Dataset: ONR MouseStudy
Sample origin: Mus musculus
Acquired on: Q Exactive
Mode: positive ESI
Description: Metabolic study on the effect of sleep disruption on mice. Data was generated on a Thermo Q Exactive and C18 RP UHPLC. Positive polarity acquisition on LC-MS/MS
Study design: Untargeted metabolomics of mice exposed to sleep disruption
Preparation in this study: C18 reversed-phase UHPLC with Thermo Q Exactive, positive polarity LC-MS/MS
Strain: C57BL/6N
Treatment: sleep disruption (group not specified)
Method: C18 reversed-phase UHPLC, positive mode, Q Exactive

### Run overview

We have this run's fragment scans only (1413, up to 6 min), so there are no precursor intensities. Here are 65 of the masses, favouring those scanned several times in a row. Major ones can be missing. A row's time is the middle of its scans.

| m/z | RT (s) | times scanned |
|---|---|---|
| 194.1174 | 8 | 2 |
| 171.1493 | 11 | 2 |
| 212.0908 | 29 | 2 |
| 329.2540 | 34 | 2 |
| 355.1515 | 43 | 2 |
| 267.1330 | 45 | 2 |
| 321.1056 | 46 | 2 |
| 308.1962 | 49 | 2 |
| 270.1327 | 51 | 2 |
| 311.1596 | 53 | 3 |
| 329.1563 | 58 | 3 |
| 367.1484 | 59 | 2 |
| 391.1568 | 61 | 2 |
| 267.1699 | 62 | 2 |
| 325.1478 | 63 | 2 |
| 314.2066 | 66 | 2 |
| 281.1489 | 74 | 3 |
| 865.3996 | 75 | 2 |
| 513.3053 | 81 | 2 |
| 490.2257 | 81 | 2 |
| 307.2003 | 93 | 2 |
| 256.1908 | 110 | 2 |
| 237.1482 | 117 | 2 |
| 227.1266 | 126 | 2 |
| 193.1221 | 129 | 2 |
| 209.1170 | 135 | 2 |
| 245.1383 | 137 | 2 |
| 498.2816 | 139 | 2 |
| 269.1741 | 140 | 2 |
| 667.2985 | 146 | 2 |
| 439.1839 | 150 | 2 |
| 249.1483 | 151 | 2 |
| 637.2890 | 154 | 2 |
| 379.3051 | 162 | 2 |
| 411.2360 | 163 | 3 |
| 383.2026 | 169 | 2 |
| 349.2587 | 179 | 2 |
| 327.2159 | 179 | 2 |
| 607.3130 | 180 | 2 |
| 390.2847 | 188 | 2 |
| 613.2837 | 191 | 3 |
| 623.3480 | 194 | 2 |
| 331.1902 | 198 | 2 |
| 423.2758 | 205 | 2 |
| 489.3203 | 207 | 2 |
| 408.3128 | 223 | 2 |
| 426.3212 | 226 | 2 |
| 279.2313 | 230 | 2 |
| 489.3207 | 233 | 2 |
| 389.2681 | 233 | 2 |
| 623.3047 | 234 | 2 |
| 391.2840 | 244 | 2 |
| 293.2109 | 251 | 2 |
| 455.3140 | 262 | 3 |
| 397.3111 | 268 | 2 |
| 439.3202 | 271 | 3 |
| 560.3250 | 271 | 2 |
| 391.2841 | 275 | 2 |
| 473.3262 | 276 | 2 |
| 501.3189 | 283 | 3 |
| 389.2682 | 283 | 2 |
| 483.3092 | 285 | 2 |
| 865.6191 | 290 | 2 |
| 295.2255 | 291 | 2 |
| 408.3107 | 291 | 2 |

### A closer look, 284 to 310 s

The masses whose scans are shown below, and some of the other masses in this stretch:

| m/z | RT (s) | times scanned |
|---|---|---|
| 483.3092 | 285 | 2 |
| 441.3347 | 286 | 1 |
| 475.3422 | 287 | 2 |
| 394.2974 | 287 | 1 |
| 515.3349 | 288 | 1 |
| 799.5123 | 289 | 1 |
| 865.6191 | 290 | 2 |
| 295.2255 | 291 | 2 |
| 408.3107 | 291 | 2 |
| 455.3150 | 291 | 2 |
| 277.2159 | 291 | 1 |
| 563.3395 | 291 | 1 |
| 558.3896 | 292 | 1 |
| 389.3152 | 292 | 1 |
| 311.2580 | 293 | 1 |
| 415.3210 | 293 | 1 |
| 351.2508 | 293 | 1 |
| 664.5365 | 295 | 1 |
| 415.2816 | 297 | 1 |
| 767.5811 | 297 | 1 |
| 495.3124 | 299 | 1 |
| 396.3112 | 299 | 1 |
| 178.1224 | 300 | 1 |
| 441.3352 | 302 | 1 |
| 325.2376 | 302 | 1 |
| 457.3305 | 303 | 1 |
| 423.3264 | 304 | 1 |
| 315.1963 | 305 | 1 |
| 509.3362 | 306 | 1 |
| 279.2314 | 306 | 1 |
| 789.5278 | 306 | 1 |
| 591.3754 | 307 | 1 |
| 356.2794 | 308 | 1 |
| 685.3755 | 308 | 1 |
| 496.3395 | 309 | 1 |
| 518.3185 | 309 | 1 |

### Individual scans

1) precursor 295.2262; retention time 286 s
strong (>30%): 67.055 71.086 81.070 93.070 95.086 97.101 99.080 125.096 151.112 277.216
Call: The ion is C18H31O3+.
Annotated peaks: 277.216 C18H29O2+ loss of H2O; 151.112 C10H15O+ loss of C8H16O2; 125.096 C8H13O+ loss of C10H18O2; 99.080 C6H11O+ loss of C12H20O2; 97.101 C7H13+ loss of C11H18O3; 95.086 C7H11+; 93.070 C7H9+; 81.070 C6H9+; 71.086 C5H11+; 67.055 C5H7+

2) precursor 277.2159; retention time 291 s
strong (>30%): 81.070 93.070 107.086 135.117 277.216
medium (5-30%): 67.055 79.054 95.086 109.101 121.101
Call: The ion is C18H29O2+.
Annotated peaks: 277.216 C18H29O2+ (precursor); 135.117 C10H15+ loss of C8H14O2; 109.101 C8H13+ loss of C10H16O2; 107.086 C8H11+ loss of C10H18O2; 95.086 C7H11+ loss of C11H18O2; 93.070 C7H9+ loss of C11H20O2; 81.070 C6H9+ loss of C12H20O2; 79.054 C6H7+ loss of C12H22O2; 67.055 C5H7+

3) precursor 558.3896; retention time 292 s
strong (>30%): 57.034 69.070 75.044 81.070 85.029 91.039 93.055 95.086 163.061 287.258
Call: Formula candidates: C32H52N3O5+ 0.20; C28H58NNaO6P+ 0.09. Small ions: 95.086 C7H11+, 93.055 C3H9O3+, 91.039 C3H7O3+, 85.029 C4H5O2+, 81.070 C6H9+, 75.044 C3H7O2+, 69.070 C5H9+, 57.034 C3H5O+.

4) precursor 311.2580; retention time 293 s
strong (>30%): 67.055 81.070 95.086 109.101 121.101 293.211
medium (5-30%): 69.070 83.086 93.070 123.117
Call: The ion is C19H35O3+.
Annotated peaks: 123.117 C9H15+ loss of C10H20O3; 109.101 C8H13+; 95.086 C7H11+; 93.070 C7H9+; 83.086 C6H11+; 81.070 C6H9+; 69.070 C5H9+; 67.055 C5H7+

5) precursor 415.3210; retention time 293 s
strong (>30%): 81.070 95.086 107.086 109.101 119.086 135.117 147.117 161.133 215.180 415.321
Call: The ion is C27H43O3+.
Annotated peaks: 415.321 C27H43O3+ (precursor); 215.180 C16H23+; 161.133 C12H17+; 147.117 C11H15+; 135.117 C10H15+; 119.086 C9H11+; 109.101 C8H13+; 107.086 C8H11+; 95.086 C7H11+; 81.070 C6H9+

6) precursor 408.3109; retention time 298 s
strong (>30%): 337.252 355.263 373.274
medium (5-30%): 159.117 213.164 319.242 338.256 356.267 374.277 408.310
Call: The ion is C24H42NO4+.
Annotated peaks: 408.310 C24H42NO4+ (precursor); 373.274 C24H37O3+ loss of H2O + NH3; 355.263 C24H35O2+ loss of 2 H2O + NH3; 337.252 C24H33O+; 319.242 C24H31+; 213.164 C16H21+; 159.117 C12H15+

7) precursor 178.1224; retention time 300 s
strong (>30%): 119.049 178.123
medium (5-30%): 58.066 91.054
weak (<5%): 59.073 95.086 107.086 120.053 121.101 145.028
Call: The ion is C11H16NO+.
Annotated peaks: 178.123 C11H16NO+ (precursor); 119.049 C8H7O+ loss of C3H9N; 91.054 C7H7+ loss of C4H9NO; 58.066 C3H8N+ loss of C8H8O
Structure candidates for C11H16NO [M]+, most likely first: (3-formylphenyl)methyl-trimethylazanium, C[N+](C)(C)Cc1cccc(C=O)c1: 34%; (2-formylphenyl)methyl-trimethylazanium, C[N+](C)(C)Cc1ccccc1C=O: 27%; trimethyl(phenacyl)azanium, C[N+](C)(C)CC(=O)c1ccccc1: 16%; (4-formylphenyl)methyl-trimethylazanium, C[N+](C)(C)Cc1ccc(C=O)cc1: 4%; not listed: 19%

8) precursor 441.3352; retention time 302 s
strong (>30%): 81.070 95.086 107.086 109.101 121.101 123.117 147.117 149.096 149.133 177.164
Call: Level 3: related to the [M+H]+ ion of Enoxolone, CC1(C(=O)O)CCC2(C)CCC3(C)C(=C2C1)CC(=O)C1C2(C)CCC(O)C(C)(C)C2CCC13C, with -CH2O (-30.0106 Da). Formula C29H44O3, [M+H]+. The scaffold is a hypothesis.
Annotated peaks: 177.164 C13H21+; 149.133 C11H17+; 149.096 C10H13O+; 147.117 C11H15+; 123.117 C9H15+; 109.101 C8H13+; 107.086 C8H11+; 95.086 C7H11+; 81.070 C6H9+

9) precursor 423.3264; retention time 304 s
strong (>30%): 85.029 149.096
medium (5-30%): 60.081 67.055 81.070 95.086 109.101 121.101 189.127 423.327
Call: The ion is C29H43O2+. Another ion of the same compound would help confirm this.
Annotated peaks: 423.327 C29H43O2+ (precursor); 189.127 C13H17O+; 149.096 C10H13O+; 109.101 C8H13+; 95.086 C7H11+; 85.029 C4H5O2+; 81.070 C6H9+; 67.055 C5H7+

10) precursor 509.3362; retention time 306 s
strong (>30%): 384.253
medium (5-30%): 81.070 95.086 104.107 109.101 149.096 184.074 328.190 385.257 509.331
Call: Formula candidates: C31H45N2O4+ 0.21. Small ions: 149.096 C10H13O+, 109.101 C8H13+, 104.107 C5H14NO+, 95.086 C7H11+, 81.070 C6H9+.

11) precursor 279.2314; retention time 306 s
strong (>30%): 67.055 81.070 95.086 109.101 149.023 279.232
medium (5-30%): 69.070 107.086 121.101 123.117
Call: The ion is C18H31O2+.
Annotated peaks: 279.232 C18H31O2+ (precursor); 123.117 C9H15+ loss of C9H16O2; 109.101 C8H13+ loss of C10H18O2; 107.086 C8H11+ loss of C10H20O2; 95.086 C7H11+ loss of C11H20O2; 81.070 C6H9+ loss of C12H22O2; 69.070 C5H9+; 67.055 C5H7+

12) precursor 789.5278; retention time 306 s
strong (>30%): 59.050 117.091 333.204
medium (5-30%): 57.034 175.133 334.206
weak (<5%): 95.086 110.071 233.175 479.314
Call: Small ions: 117.091 C6H13O2+, 59.050 C3H7O+, 57.034 C3H5O+.

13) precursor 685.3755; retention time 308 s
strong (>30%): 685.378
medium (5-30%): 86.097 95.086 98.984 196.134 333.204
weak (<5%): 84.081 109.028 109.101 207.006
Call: Small ions: 109.101 C8H13+, 95.086 C7H11+, 86.097 C5H12N+, 84.081 C5H10N+.

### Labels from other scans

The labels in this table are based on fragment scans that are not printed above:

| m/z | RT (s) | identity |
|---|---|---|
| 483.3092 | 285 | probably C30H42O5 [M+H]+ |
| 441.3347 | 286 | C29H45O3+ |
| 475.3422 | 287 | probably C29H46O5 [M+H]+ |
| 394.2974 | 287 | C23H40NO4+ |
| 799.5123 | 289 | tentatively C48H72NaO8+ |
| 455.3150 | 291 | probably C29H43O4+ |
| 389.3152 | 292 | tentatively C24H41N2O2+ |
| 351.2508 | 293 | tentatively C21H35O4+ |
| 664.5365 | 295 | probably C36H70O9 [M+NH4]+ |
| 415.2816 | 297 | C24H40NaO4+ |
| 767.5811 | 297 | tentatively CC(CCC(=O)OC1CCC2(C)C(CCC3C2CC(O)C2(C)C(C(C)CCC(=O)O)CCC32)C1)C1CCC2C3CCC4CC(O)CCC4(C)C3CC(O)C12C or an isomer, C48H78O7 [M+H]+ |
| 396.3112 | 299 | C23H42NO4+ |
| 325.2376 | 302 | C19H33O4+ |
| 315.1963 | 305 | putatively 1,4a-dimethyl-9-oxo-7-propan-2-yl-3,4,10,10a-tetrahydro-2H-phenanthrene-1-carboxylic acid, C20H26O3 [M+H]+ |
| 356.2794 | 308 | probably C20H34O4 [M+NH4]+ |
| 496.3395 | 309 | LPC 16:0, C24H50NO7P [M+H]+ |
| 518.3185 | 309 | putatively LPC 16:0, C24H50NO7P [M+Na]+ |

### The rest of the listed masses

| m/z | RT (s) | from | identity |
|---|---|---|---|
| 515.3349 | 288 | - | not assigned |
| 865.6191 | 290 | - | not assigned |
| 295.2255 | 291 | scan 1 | C18H31O3+ |
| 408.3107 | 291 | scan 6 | C24H42NO4+ |
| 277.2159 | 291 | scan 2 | C18H29O2+ |
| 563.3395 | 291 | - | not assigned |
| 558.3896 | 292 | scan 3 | not assigned |
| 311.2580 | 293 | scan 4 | C19H35O3+ |
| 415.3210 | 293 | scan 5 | C27H43O3+ |
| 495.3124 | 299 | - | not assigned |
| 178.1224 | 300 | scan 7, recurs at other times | C11H16NO+ (perhaps background, or a peak's tail) |
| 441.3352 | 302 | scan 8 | probably C29H44O3 [M+H]+ |
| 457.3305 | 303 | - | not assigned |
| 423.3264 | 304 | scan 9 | probably C29H43O2+ |
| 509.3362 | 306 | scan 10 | not assigned |
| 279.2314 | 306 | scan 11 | C18H31O2+ |
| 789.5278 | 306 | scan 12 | not assigned |
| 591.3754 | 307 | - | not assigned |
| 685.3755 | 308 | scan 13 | not assigned |